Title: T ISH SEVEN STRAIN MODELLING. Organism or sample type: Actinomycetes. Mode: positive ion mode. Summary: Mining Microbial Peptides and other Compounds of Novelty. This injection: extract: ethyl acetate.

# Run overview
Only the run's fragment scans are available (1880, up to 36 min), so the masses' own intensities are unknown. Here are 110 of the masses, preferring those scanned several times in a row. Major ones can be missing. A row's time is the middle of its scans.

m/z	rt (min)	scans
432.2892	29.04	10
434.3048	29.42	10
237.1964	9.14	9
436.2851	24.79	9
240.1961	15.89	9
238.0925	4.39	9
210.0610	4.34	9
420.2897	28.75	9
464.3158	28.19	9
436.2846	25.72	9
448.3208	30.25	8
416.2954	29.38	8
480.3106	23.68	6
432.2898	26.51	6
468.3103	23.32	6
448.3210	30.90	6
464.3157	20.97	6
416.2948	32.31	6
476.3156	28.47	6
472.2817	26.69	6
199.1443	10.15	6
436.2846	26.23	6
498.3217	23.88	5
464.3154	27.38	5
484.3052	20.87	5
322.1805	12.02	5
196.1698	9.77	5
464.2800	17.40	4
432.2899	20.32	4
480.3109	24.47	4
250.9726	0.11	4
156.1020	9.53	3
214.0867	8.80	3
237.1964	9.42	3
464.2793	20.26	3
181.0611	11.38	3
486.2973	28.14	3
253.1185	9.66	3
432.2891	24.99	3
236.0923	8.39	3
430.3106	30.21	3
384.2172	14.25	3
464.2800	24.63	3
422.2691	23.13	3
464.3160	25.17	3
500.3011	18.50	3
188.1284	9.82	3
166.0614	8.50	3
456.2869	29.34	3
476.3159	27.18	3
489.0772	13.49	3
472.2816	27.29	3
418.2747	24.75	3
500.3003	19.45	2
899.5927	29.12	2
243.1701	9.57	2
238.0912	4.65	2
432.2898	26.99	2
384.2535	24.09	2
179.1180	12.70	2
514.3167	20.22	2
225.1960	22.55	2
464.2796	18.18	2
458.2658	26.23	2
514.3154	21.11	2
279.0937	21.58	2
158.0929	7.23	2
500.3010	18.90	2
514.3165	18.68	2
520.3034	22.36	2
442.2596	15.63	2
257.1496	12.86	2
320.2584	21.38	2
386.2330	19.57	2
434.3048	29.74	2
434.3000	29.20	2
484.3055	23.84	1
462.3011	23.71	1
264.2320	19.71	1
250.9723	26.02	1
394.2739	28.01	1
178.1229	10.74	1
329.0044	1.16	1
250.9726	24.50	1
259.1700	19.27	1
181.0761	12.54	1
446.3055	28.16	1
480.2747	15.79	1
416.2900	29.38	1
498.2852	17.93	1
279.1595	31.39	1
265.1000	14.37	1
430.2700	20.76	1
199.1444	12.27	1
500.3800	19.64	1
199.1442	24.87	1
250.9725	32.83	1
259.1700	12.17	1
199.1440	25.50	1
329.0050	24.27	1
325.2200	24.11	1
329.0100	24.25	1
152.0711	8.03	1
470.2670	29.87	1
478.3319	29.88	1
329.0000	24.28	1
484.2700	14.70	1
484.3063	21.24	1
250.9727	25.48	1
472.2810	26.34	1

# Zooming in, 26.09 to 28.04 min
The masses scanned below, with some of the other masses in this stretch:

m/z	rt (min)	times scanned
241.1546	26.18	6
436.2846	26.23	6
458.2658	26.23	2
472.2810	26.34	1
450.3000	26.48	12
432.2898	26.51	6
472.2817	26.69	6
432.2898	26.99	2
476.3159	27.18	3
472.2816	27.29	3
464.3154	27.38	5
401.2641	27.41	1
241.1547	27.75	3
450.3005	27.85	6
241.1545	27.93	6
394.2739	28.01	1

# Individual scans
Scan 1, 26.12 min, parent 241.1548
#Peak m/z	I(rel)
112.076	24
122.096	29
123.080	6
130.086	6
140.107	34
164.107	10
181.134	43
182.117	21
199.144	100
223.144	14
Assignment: Composition C12H21N2O3+; not identified further. Confidence 0.99.
Assigned peaks:
  m/z 112.076 C6H10NO+
  m/z 122.096 C8H12N+
  m/z 123.080 C8H11O+
  m/z 130.086 C6H12NO2+
  m/z 140.107 C8H14NO+
  m/z 164.107 C10H14NO+ (loss of C2H7NO2)
  m/z 181.134 C10H17N2O+ (loss of C2H4O2)
  m/z 182.117 C10H16NO2+ (loss of C2H5NO)
  m/z 199.144 C10H19N2O2+ (loss of C2H2O)
  m/z 223.144 C12H19N2O2+ (loss of H2O)

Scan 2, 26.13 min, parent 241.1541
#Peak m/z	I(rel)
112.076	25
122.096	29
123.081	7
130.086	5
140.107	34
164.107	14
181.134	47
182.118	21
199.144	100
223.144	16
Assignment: Composition C12H21N2O3+; not identified further. Confidence 0.99.
Assigned peaks:
  m/z 112.076 C6H10NO+
  m/z 122.096 C8H12N+
  m/z 123.081 C8H11O+
  m/z 130.086 C6H12NO2+
  m/z 140.107 C8H14NO+
  m/z 164.107 C10H14NO+ (loss of C2H7NO2)
  m/z 181.134 C10H17N2O+ (loss of C2H4O2)
  m/z 182.118 C10H16NO2+ (loss of C2H5NO)
  m/z 199.144 C10H19N2O2+ (loss of C2H2O)
  m/z 223.144 C12H19N2O2+ (loss of H2O)

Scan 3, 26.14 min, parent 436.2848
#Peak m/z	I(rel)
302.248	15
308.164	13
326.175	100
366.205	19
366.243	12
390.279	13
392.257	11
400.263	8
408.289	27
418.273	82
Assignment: Composition C28H38NO3+; not identified further. Confidence 0.97.
Assigned peaks:
  m/z 302.248 C20H32NO+
  m/z 308.164 C20H22NO2+
  m/z 326.175 C20H24NO3+
  m/z 366.205 C23H28NO3+ (loss of C5H10)
  m/z 366.243 C24H32NO2+ (loss of C4H6O)
  m/z 390.279 C27H36NO+ (loss of CH2O2)
  m/z 392.257 C26H34NO2+ (loss of C2H4O)
  m/z 400.263 C28H34NO+ (loss of 2 H2O)
  m/z 408.289 C27H38NO2+ (loss of CO)
  m/z 418.273 C28H36NO2+ (loss of H2O)

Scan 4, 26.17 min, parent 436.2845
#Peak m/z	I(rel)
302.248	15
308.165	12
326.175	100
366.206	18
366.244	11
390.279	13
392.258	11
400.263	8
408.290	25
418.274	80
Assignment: Composition C28H38NO3+; not identified further. Confidence 0.97.
Assigned peaks:
  m/z 302.248 C20H32NO+
  m/z 308.165 C20H22NO2+
  m/z 326.175 C20H24NO3+
  m/z 366.206 C23H28NO3+ (loss of C5H10)
  m/z 366.244 C24H32NO2+ (loss of C4H6O)
  m/z 390.279 C27H36NO+ (loss of CH2O2)
  m/z 392.258 C26H34NO2+ (loss of C2H4O)
  m/z 400.263 C28H34NO+ (loss of 2 H2O)
  m/z 408.290 C27H38NO2+ (loss of CO)
  m/z 418.274 C28H36NO2+ (loss of H2O)

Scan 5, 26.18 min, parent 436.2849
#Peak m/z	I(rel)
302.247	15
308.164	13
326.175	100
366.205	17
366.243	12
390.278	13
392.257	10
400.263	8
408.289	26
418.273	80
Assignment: Composition C28H38NO3+; not identified further. Confidence 0.97.
Assigned peaks:
  m/z 302.247 C20H32NO+
  m/z 308.164 C20H22NO2+
  m/z 326.175 C20H24NO3+
  m/z 366.205 C23H28NO3+ (loss of C5H10)
  m/z 366.243 C24H32NO2+ (loss of C4H6O)
  m/z 390.278 C27H36NO+ (loss of CH2O2)
  m/z 392.257 C26H34NO2+ (loss of C2H4O)
  m/z 400.263 C28H34NO+ (loss of 2 H2O)
  m/z 408.289 C27H38NO2+ (loss of CO)
  m/z 418.273 C28H36NO2+ (loss of H2O)

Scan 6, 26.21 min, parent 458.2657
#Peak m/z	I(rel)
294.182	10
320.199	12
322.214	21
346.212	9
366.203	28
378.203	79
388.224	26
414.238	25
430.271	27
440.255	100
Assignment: Best ion formula, uncertain: C28H37NNaO3+. Another ion of the same compound would help confirm this. Confidence 0.89.
Assigned peaks:
  m/z 294.182 C18H25NNaO+
  m/z 346.212 C22H29NNaO+
  m/z 414.238 C26H33NNaO2+ (loss of C2H4O)
  m/z 430.271 C27H37NNaO2+ (loss of CO)
  m/z 440.255 C28H35NNaO2+ (loss of H2O)

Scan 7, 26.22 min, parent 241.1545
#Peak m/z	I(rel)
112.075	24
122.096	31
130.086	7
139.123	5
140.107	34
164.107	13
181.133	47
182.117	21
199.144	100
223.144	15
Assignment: Ion C12H21N2O3+, likely [M+H]+ of C12H20N2O3; structure open. Confidence 0.84.
Assigned peaks:
  m/z 112.075 C6H10NO+
  m/z 122.096 C8H12N+
  m/z 130.086 C6H12NO2+
  m/z 139.123 C8H15N2+
  m/z 140.107 C8H14NO+
  m/z 164.107 C10H14NO+ (loss of C2H7NO2)
  m/z 181.133 C10H17N2O+ (loss of C2H4O2)
  m/z 182.117 C10H16NO2+ (loss of C2H5NO)
  m/z 199.144 C10H19N2O2+ (loss of C2H2O)
  m/z 223.144 C12H19N2O2+ (loss of H2O)

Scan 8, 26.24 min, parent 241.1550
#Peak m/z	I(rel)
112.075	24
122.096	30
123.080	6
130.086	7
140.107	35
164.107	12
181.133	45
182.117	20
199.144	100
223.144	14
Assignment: Ion C12H21N2O3+, likely [M+H]+ of C12H20N2O3; structure open. Confidence 0.84.
Assigned peaks:
  m/z 112.075 C6H10NO+
  m/z 122.096 C8H12N+
  m/z 123.080 C8H11O+
  m/z 130.086 C6H12NO2+
  m/z 140.107 C8H14NO+
  m/z 164.107 C10H14NO+ (loss of C2H7NO2)
  m/z 181.133 C10H17N2O+ (loss of C2H4O2)
  m/z 182.117 C10H16NO2+ (loss of C2H5NO)
  m/z 199.144 C10H19N2O2+ (loss of C2H2O)
  m/z 223.144 C12H19N2O2+ (loss of H2O)

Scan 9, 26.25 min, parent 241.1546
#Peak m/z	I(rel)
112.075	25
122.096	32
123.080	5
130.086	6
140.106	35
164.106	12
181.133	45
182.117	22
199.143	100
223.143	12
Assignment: Ion C12H21N2O3+, likely [M+H]+ of C12H20N2O3; structure open. Confidence 0.84.
Assigned peaks:
  m/z 112.075 C6H10NO+
  m/z 122.096 C8H12N+
  m/z 123.080 C8H11O+
  m/z 130.086 C6H12NO2+
  m/z 140.106 C8H14NO+
  m/z 164.106 C10H14NO+ (loss of C2H7NO2)
  m/z 181.133 C10H17N2O+ (loss of C2H4O2)
  m/z 182.117 C10H16NO2+ (loss of C2H5NO)
  m/z 199.143 C10H19N2O2+ (loss of C2H2O)
  m/z 223.143 C12H19N2O2+ (loss of H2O)

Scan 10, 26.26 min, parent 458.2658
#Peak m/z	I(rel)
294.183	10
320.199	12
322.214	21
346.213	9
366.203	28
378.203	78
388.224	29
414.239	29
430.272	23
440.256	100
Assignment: Composition C28H37NNaO3+; not identified further. Another ion of the same compound would help confirm this. Confidence 0.94.
Assigned peaks:
  m/z 430.272 C27H37NNaO2+ (loss of CO)
  m/z 440.256 C28H35NNaO2+ (loss of H2O)

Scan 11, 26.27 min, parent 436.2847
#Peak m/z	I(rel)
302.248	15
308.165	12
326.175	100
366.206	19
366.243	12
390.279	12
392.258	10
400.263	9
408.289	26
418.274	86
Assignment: Composition C28H38NO3+; not identified further. Confidence 0.97.
Assigned peaks:
  m/z 302.248 C20H32NO+
  m/z 308.165 C20H22NO2+
  m/z 326.175 C20H24NO3+
  m/z 366.206 C23H28NO3+ (loss of C5H10)
  m/z 366.243 C24H32NO2+ (loss of C4H6O)
  m/z 390.279 C27H36NO+ (loss of CH2O2)
  m/z 392.258 C26H34NO2+ (loss of C2H4O)
  m/z 400.263 C28H34NO+ (loss of 2 H2O)
  m/z 408.289 C27H38NO2+ (loss of CO)
  m/z 418.274 C28H36NO2+ (loss of H2O)

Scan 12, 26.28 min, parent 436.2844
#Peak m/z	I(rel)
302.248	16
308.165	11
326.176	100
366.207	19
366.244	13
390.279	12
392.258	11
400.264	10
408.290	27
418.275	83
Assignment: Composition C28H38NO3+; not identified further. Confidence 0.97.
Assigned peaks:
  m/z 302.248 C20H32NO+
  m/z 308.165 C20H22NO2+
  m/z 326.176 C20H24NO3+
  m/z 366.207 C23H28NO3+ (loss of C5H10)
  m/z 366.244 C24H32NO2+ (loss of C4H6O)
  m/z 390.279 C27H36NO+ (loss of CH2O2)
  m/z 392.258 C26H34NO2+ (loss of C2H4O)
  m/z 400.264 C28H34NO+ (loss of 2 H2O)
  m/z 408.290 C27H38NO2+ (loss of CO)
  m/z 418.275 C28H36NO2+ (loss of H2O)

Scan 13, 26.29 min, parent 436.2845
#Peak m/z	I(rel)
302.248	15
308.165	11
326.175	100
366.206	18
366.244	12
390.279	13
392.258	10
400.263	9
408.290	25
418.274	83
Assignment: Composition C28H38NO3+; not identified further. Confidence 0.97.
Assigned peaks:
  m/z 302.248 C20H32NO+
  m/z 308.165 C20H22NO2+
  m/z 326.175 C20H24NO3+
  m/z 366.206 C23H28NO3+ (loss of C5H10)
  m/z 366.244 C24H32NO2+ (loss of C4H6O)
  m/z 390.279 C27H36NO+ (loss of CH2O2)
  m/z 392.258 C26H34NO2+ (loss of C2H4O)
  m/z 400.263 C28H34NO+ (loss of 2 H2O)
  m/z 408.290 C27H38NO2+ (loss of CO)
  m/z 418.274 C28H36NO2+ (loss of H2O)

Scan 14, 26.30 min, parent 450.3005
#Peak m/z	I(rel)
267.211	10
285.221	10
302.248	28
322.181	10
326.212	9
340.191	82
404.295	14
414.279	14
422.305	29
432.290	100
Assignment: Composition C29H40NO3+; not identified further. Confidence 0.99.
Assigned peaks:
  m/z 267.211 C20H27+
  m/z 285.221 C20H29O+
  m/z 302.248 C20H32NO+
  m/z 322.181 C21H24NO2+
  m/z 326.212 C21H28NO2+
  m/z 340.191 C21H26NO3+
  m/z 404.295 C28H38NO+ (loss of CH2O2)
  m/z 414.279 C29H36NO+ (loss of 2 H2O)
  m/z 422.305 C28H40NO2+ (loss of CO)
  m/z 432.290 C29H38NO2+ (loss of H2O)

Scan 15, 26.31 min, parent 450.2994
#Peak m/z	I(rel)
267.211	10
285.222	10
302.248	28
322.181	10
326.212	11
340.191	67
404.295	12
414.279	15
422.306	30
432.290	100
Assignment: Composition C29H40NO3+; not identified further. Confidence 0.99.
Assigned peaks:
  m/z 267.211 C20H27+
  m/z 285.222 C20H29O+
  m/z 302.248 C20H32NO+
  m/z 322.181 C21H24NO2+
  m/z 326.212 C21H28NO2+
  m/z 340.191 C21H26NO3+
  m/z 404.295 C28H38NO+ (loss of CH2O2)
  m/z 414.279 C29H36NO+ (loss of 2 H2O)
  m/z 422.306 C28H40NO2+ (loss of CO)
  m/z 432.290 C29H38NO2+ (loss of H2O)

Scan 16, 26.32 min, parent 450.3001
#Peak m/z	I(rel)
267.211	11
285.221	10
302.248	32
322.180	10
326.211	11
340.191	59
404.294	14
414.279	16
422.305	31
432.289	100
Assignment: Composition C29H40NO3+; not identified further. Confidence 0.99.
Assigned peaks:
  m/z 267.211 C20H27+
  m/z 285.221 C20H29O+
  m/z 302.248 C20H32NO+
  m/z 322.180 C21H24NO2+
  m/z 326.211 C21H28NO2+
  m/z 340.191 C21H26NO3+
  m/z 404.294 C28H38NO+ (loss of CH2O2)
  m/z 414.279 C29H36NO+ (loss of 2 H2O)
  m/z 422.305 C28H40NO2+ (loss of CO)
  m/z 432.289 C29H38NO2+ (loss of H2O)

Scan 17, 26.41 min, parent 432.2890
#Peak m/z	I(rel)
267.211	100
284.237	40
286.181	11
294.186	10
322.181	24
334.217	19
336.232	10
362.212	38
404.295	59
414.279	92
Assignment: Composition C29H38NO2+; not identified further. Confidence 0.99.
Assigned peaks:
  m/z 267.211 C20H27+
  m/z 284.237 C20H30N+
  m/z 286.181 C18H24NO2+
  m/z 294.186 C20H24NO+
  m/z 322.181 C21H24NO2+
  m/z 334.217 C23H28NO+ (loss of C6H10O)
  m/z 336.232 C23H30NO+ (loss of C6H8O)
  m/z 362.212 C24H28NO2+ (loss of C5H10)
  m/z 404.295 C28H38NO+ (loss of CO)
  m/z 414.279 C29H36NO+ (loss of H2O)

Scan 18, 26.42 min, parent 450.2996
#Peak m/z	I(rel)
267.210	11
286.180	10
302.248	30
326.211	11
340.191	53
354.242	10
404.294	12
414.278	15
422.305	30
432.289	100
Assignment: Composition C29H40NO3+; not identified further. Confidence 0.99.
Assigned peaks:
  m/z 267.210 C20H27+
  m/z 286.180 C18H24NO2+
  m/z 302.248 C20H32NO+
  m/z 326.211 C21H28NO2+
  m/z 340.191 C21H26NO3+
  m/z 354.242 C23H32NO2+ (loss of C6H8O)
  m/z 404.294 C28H38NO+ (loss of CH2O2)
  m/z 414.278 C29H36NO+ (loss of 2 H2O)
  m/z 422.305 C28H40NO2+ (loss of CO)
  m/z 432.289 C29H38NO2+ (loss of H2O)

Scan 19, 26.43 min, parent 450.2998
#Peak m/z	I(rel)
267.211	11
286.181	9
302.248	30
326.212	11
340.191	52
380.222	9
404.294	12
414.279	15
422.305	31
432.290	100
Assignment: Composition C29H40NO3+; not identified further. Confidence 0.99.
Assigned peaks:
  m/z 267.211 C20H27+
  m/z 286.181 C18H24NO2+
  m/z 302.248 C20H32NO+
  m/z 326.212 C21H28NO2+
  m/z 340.191 C21H26NO3+
  m/z 380.222 C24H30NO3+ (loss of C5H10)
  m/z 404.294 C28H38NO+ (loss of CH2O2)
  m/z 414.279 C29H36NO+ (loss of 2 H2O)
  m/z 422.305 C28H40NO2+ (loss of CO)
  m/z 432.290 C29H38NO2+ (loss of H2O)

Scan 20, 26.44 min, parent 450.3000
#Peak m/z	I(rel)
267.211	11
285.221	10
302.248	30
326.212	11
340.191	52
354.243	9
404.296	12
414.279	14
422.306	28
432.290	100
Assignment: Composition C29H40NO3+; not identified further. Confidence 0.99.
Assigned peaks:
  m/z 267.211 C20H27+
  m/z 285.221 C20H29O+
  m/z 302.248 C20H32NO+
  m/z 326.212 C21H28NO2+
  m/z 340.191 C21H26NO3+
  m/z 354.243 C23H32NO2+ (loss of C6H8O)
  m/z 404.296 C28H38NO+ (loss of CH2O2)
  m/z 414.279 C29H36NO+ (loss of 2 H2O)
  m/z 422.306 C28H40NO2+ (loss of CO)
  m/z 432.290 C29H38NO2+ (loss of H2O)

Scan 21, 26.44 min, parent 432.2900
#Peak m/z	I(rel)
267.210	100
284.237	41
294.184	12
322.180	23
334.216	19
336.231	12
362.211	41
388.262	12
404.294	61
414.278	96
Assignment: Composition C29H38NO2+; not identified further. Confidence 0.99.
Assigned peaks:
  m/z 267.210 C20H27+
  m/z 284.237 C20H30N+
  m/z 294.184 C20H24NO+
  m/z 322.180 C21H24NO2+
  m/z 334.216 C23H28NO+ (loss of C6H10O)
  m/z 336.231 C23H30NO+ (loss of C6H8O)
  m/z 362.211 C24H28NO2+ (loss of C5H10)
  m/z 388.262 C27H34NO+ (loss of C2H4O)
  m/z 404.294 C28H38NO+ (loss of CO)
  m/z 414.278 C29H36NO+ (loss of H2O)

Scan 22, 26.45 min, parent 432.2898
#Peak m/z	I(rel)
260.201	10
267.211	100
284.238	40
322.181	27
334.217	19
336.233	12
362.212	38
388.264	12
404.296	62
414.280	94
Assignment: Composition C29H38NO2+; not identified further. Confidence 0.99.
Assigned peaks:
  m/z 260.201 C17H26NO+
  m/z 267.211 C20H27+
  m/z 284.238 C20H30N+
  m/z 322.181 C21H24NO2+
  m/z 334.217 C23H28NO+ (loss of C6H10O)
  m/z 336.233 C23H30NO+ (loss of C6H8O)
  m/z 362.212 C24H28NO2+ (loss of C5H10)
  m/z 388.264 C27H34NO+ (loss of C2H4O)
  m/z 404.296 C28H38NO+ (loss of CO)
  m/z 414.280 C29H36NO+ (loss of H2O)

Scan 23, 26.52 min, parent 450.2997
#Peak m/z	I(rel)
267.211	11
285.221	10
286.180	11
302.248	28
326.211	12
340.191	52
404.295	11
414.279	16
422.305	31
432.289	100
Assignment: Composition C29H40NO3+; not identified further. Confidence 0.99.
Assigned peaks:
  m/z 267.211 C20H27+
  m/z 285.221 C20H29O+
  m/z 286.180 C18H24NO2+
  m/z 302.248 C20H32NO+
  m/z 326.211 C21H28NO2+
  m/z 340.191 C21H26NO3+
  m/z 404.295 C28H38NO+ (loss of CH2O2)
  m/z 414.279 C29H36NO+ (loss of 2 H2O)
  m/z 422.305 C28H40NO2+ (loss of CO)
  m/z 432.289 C29H38NO2+ (loss of H2O)

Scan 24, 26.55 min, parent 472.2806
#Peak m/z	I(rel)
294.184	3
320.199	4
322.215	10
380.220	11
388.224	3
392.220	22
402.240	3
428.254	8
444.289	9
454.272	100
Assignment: Ion C29H39NNaO3+, likely [M+Na]+ of C29H39NO3; structure open. Another ion of the same compound would help confirm this. Confidence 0.88.
Assigned peaks:
  m/z 444.289 C28H39NNaO2+ (loss of CO)
  m/z 454.272 C29H37NNaO2+ (loss of H2O)

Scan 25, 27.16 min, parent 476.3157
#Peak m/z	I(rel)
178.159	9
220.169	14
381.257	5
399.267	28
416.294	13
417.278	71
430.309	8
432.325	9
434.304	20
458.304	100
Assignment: Ranked ion formulas (unconfirmed): C31H42NO3+, score 0.68; C24H47NO6P+, score 0.30. The first would be C31H41NO3 as [M+H]+. If C31H42NO3+: assigned product ions: 458.304 C31H40NO2+, 434.304 C29H40NO2+, 432.325 C30H42NO+, 430.309 C30H40NO+, 417.278 C29H37O2+, 416.294 C29H38NO+, 399.267 C29H35O+, 381.257 C29H33+, 220.169 C14H22NO+, 178.159 C12H20N+. Losses from the precursor: H2O to 458.304, C2H2O to 434.304, C2H4O2 to 416.294.

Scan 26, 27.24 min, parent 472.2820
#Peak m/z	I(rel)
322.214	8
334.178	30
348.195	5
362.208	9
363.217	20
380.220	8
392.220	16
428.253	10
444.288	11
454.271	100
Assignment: Ion C29H39NNaO3+, likely [M+Na]+ of C29H39NO3; structure open. Another ion of the same compound would help confirm this. Confidence 0.87.
Assigned peaks:
  m/z 428.253 C27H35NNaO2+ (loss of C2H4O)
  m/z 444.288 C28H39NNaO2+ (loss of CO)
  m/z 454.271 C29H37NNaO2+ (loss of H2O)

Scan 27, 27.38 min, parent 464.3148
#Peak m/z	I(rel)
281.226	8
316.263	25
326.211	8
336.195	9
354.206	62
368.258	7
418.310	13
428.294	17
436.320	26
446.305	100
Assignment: Composition C30H42NO3+; not identified further. Confidence 0.90.
Assigned peaks:
  m/z 281.226 C21H29+
  m/z 316.263 C21H34NO+
  m/z 326.211 C21H28NO2+
  m/z 336.195 C22H26NO2+
  m/z 354.206 C22H28NO3+
  m/z 368.258 C24H34NO2+ (loss of C6H8O)
  m/z 418.310 C29H40NO+ (loss of CH2O2)
  m/z 428.294 C30H38NO+ (loss of 2 H2O)
  m/z 436.320 C29H42NO2+ (loss of CO)
  m/z 446.305 C30H40NO2+ (loss of H2O)

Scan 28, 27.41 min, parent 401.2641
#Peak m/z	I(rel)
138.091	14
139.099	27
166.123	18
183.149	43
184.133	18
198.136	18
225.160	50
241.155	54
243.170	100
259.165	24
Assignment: Ion C20H37N2O6+, likely [M+H]+ of C20H36N2O6; structure open. Confidence 0.76.
Assigned peaks:
  m/z 138.091 C8H12NO+
  m/z 166.123 C10H16NO+
  m/z 183.149 C10H19N2O+
  m/z 184.133 C10H18NO2+
  m/z 225.160 C12H21N2O2+
  m/z 241.155 C12H21N2O3+
  m/z 243.170 C12H23N2O3+
  m/z 259.165 C12H23N2O4+

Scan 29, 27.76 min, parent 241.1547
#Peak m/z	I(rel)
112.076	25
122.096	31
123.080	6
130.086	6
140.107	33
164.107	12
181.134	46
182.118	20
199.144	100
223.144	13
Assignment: Ion C12H21N2O3+, likely [M+H]+ of C12H20N2O3; structure open. Confidence 0.84.
Assigned peaks:
  m/z 112.076 C6H10NO+
  m/z 122.096 C8H12N+
  m/z 123.080 C8H11O+
  m/z 130.086 C6H12NO2+
  m/z 140.107 C8H14NO+
  m/z 164.107 C10H14NO+ (loss of C2H7NO2)
  m/z 181.134 C10H17N2O+ (loss of C2H4O2)
  m/z 182.118 C10H16NO2+ (loss of C2H5NO)
  m/z 199.144 C10H19N2O2+ (loss of C2H2O)
  m/z 223.144 C12H19N2O2+ (loss of H2O)

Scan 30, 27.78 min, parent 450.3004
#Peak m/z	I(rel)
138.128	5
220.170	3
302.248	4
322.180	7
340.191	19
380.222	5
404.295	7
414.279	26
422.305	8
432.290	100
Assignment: Best ion formula, uncertain: C29H40NO3+. Confidence 0.84.
Assigned peaks:
  m/z 138.128 C9H16N+
  m/z 302.248 C20H32NO+
  m/z 322.180 C21H24NO2+
  m/z 340.191 C21H26NO3+
  m/z 380.222 C24H30NO3+ (loss of C5H10)
  m/z 404.295 C28H38NO+ (loss of CH2O2)
  m/z 414.279 C29H36NO+ (loss of 2 H2O)
  m/z 422.305 C28H40NO2+ (loss of CO)
  m/z 432.290 C29H38NO2+ (loss of H2O)

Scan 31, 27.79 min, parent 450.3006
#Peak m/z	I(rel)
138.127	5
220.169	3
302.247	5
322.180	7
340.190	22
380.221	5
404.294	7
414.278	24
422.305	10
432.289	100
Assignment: Best ion formula, uncertain: C29H40NO3+. Confidence 0.84.
Assigned peaks:
  m/z 138.127 C9H16N+
  m/z 302.247 C20H32NO+
  m/z 322.180 C21H24NO2+
  m/z 340.190 C21H26NO3+
  m/z 380.221 C24H30NO3+ (loss of C5H10)
  m/z 404.294 C28H38NO+ (loss of CH2O2)
  m/z 414.278 C29H36NO+ (loss of 2 H2O)
  m/z 422.305 C28H40NO2+ (loss of CO)
  m/z 432.289 C29H38NO2+ (loss of H2O)

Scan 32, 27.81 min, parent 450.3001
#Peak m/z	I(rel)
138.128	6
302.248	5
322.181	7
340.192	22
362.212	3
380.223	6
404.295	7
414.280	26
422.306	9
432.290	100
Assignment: Composition C29H40NO3+; not identified further. Confidence 0.99.
Assigned peaks:
  m/z 138.128 C9H16N+
  m/z 302.248 C20H32NO+
  m/z 322.181 C21H24NO2+
  m/z 340.192 C21H26NO3+
  m/z 380.223 C24H30NO3+ (loss of C5H10)
  m/z 404.295 C28H38NO+ (loss of CH2O2)
  m/z 414.280 C29H36NO+ (loss of 2 H2O)
  m/z 422.306 C28H40NO2+ (loss of CO)
  m/z 432.290 C29H38NO2+ (loss of H2O)

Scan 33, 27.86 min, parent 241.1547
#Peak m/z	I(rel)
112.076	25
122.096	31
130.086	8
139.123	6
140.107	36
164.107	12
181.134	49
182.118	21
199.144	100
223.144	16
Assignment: Ion C12H21N2O3+, likely [M+H]+ of C12H20N2O3; structure open. Confidence 0.84.
Assigned peaks:
  m/z 112.076 C6H10NO+
  m/z 122.096 C8H12N+
  m/z 130.086 C6H12NO2+
  m/z 139.123 C8H15N2+
  m/z 140.107 C8H14NO+
  m/z 164.107 C10H14NO+ (loss of C2H7NO2)
  m/z 181.134 C10H17N2O+ (loss of C2H4O2)
  m/z 182.118 C10H16NO2+ (loss of C2H5NO)
  m/z 199.144 C10H19N2O2+ (loss of C2H2O)
  m/z 223.144 C12H19N2O2+ (loss of H2O)

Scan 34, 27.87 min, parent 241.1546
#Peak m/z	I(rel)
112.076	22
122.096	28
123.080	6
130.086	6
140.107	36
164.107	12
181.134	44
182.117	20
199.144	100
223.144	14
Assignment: Ion C12H21N2O3+, likely [M+H]+ of C12H20N2O3; structure open. Confidence 0.84.
Assigned peaks:
  m/z 112.076 C6H10NO+
  m/z 122.096 C8H12N+
  m/z 123.080 C8H11O+
  m/z 130.086 C6H12NO2+
  m/z 140.107 C8H14NO+
  m/z 164.107 C10H14NO+ (loss of C2H7NO2)
  m/z 181.134 C10H17N2O+ (loss of C2H4O2)
  m/z 182.117 C10H16NO2+ (loss of C2H5NO)
  m/z 199.144 C10H19N2O2+ (loss of C2H2O)
  m/z 223.144 C12H19N2O2+ (loss of H2O)

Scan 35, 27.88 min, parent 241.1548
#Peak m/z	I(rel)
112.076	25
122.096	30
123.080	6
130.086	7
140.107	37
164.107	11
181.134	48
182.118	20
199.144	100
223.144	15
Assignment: Ion C12H21N2O3+, likely [M+H]+ of C12H20N2O3; structure open. Confidence 0.84.
Assigned peaks:
  m/z 112.076 C6H10NO+
  m/z 122.096 C8H12N+
  m/z 123.080 C8H11O+
  m/z 130.086 C6H12NO2+
  m/z 140.107 C8H14NO+
  m/z 164.107 C10H14NO+ (loss of C2H7NO2)
  m/z 181.134 C10H17N2O+ (loss of C2H4O2)
  m/z 182.118 C10H16NO2+ (loss of C2H5NO)
  m/z 199.144 C10H19N2O2+ (loss of C2H2O)
  m/z 223.144 C12H19N2O2+ (loss of H2O)

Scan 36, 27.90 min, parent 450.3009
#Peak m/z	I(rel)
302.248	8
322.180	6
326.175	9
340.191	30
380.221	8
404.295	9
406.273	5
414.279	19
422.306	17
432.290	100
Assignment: Composition C29H40NO3+; not identified further. Confidence 0.99.
Assigned peaks:
  m/z 302.248 C20H32NO+
  m/z 322.180 C21H24NO2+
  m/z 326.175 C20H24NO3+
  m/z 340.191 C21H26NO3+
  m/z 380.221 C24H30NO3+ (loss of C5H10)
  m/z 404.295 C28H38NO+ (loss of CH2O2)
  m/z 406.273 C27H36NO2+ (loss of C2H4O)
  m/z 414.279 C29H36NO+ (loss of 2 H2O)
  m/z 422.306 C28H40NO2+ (loss of CO)
  m/z 432.290 C29H38NO2+ (loss of H2O)

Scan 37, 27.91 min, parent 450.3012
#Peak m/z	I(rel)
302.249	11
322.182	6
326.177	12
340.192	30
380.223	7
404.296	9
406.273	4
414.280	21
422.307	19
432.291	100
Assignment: Ion C29H40NO3+, likely [M+H]+ of C29H39NO3; structure open. Confidence 0.93.
Assigned peaks:
  m/z 302.249 C20H32NO+
  m/z 322.182 C21H24NO2+
  m/z 326.177 C20H24NO3+
  m/z 340.192 C21H26NO3+
  m/z 380.223 C24H30NO3+ (loss of C5H10)
  m/z 404.296 C28H38NO+ (loss of CH2O2)
  m/z 406.273 C27H36NO2+ (loss of C2H4O)
  m/z 414.280 C29H36NO+ (loss of 2 H2O)
  m/z 422.307 C28H40NO2+ (loss of CO)
  m/z 432.291 C29H38NO2+ (loss of H2O)

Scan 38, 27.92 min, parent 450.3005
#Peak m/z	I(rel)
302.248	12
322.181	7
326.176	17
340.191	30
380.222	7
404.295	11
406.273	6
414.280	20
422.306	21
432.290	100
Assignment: Composition C29H40NO3+; not identified further. Confidence 0.99.
Assigned peaks:
  m/z 302.248 C20H32NO+
  m/z 322.181 C21H24NO2+
  m/z 326.176 C20H24NO3+
  m/z 340.191 C21H26NO3+
  m/z 380.222 C24H30NO3+ (loss of C5H10)
  m/z 404.295 C28H38NO+ (loss of CH2O2)
  m/z 406.273 C27H36NO2+ (loss of C2H4O)
  m/z 414.280 C29H36NO+ (loss of 2 H2O)
  m/z 422.306 C28H40NO2+ (loss of CO)
  m/z 432.290 C29H38NO2+ (loss of H2O)

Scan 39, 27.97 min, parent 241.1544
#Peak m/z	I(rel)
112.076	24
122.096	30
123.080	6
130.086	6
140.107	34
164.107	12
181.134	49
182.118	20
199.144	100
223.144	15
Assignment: Ion C12H21N2O3+, likely [M+H]+ of C12H20N2O3; structure open. Confidence 0.84.
Assigned peaks:
  m/z 112.076 C6H10NO+
  m/z 122.096 C8H12N+
  m/z 123.080 C8H11O+
  m/z 130.086 C6H12NO2+
  m/z 140.107 C8H14NO+
  m/z 164.107 C10H14NO+ (loss of C2H7NO2)
  m/z 181.134 C10H17N2O+ (loss of C2H4O2)
  m/z 182.118 C10H16NO2+ (loss of C2H5NO)
  m/z 199.144 C10H19N2O2+ (loss of C2H2O)
  m/z 223.144 C12H19N2O2+ (loss of H2O)

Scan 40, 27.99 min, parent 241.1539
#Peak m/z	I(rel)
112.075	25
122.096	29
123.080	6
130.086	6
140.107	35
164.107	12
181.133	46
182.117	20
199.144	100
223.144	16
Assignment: Ion C12H21N2O3+, likely [M+H]+ of C12H20N2O3; structure open. Confidence 0.84.
Assigned peaks:
  m/z 112.075 C6H10NO+
  m/z 122.096 C8H12N+
  m/z 123.080 C8H11O+
  m/z 130.086 C6H12NO2+
  m/z 140.107 C8H14NO+
  m/z 164.107 C10H14NO+ (loss of C2H7NO2)
  m/z 181.133 C10H17N2O+ (loss of C2H4O2)
  m/z 182.117 C10H16NO2+ (loss of C2H5NO)
  m/z 199.144 C10H19N2O2+ (loss of C2H2O)
  m/z 223.144 C12H19N2O2+ (loss of H2O)

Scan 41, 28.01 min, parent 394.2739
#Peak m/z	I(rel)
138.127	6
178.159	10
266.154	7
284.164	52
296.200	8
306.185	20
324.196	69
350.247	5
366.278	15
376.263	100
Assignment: Ion C26H36NO2+, likely [M+H]+ of C26H35NO2; structure open. Confidence 0.77.
Assigned peaks:
  m/z 138.127 C9H16N+
  m/z 178.159 C12H20N+
  m/z 266.154 C18H20NO+
  m/z 284.164 C18H22NO2+
  m/z 296.200 C20H26NO+ (loss of C6H10O)
  m/z 306.185 C21H24NO+ (loss of C5H12O)
  m/z 324.196 C21H26NO2+ (loss of C5H10)
  m/z 350.247 C24H32NO+ (loss of C2H4O)
  m/z 366.278 C25H36NO+ (loss of CO)
  m/z 376.263 C26H34NO+ (loss of H2O)

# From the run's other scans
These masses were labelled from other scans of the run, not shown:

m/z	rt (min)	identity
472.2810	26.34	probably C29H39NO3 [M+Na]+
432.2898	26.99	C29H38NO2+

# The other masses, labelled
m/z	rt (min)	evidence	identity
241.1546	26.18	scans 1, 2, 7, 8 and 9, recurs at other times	probably C12H20N2O3 [M+H]+ (perhaps background, or a peak's tail)
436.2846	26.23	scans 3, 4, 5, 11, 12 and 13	C28H38NO3+
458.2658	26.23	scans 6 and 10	tentatively C28H37NNaO3+
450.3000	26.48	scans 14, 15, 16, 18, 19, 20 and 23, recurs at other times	C29H40NO3+ (perhaps background, or a peak's tail)
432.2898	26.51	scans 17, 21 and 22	C29H38NO2+
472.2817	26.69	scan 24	probably C29H39NO3 [M+Na]+
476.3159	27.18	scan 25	unlabelled
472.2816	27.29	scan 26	probably C29H39NO3 [M+Na]+
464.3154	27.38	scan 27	C30H42NO3+
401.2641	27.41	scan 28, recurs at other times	probably C20H36N2O6 [M+H]+ (perhaps background, or a peak's tail)
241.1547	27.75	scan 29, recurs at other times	probably C12H20N2O3 [M+H]+ (perhaps background, or a peak's tail)
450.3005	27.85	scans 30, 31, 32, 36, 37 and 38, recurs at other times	probably C29H39NO3 [M+H]+ (perhaps background, or a peak's tail)
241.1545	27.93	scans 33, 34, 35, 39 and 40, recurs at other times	probably C12H20N2O3 [M+H]+ (perhaps background, or a peak's tail)
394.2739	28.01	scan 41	probably C26H35NO2 [M+H]+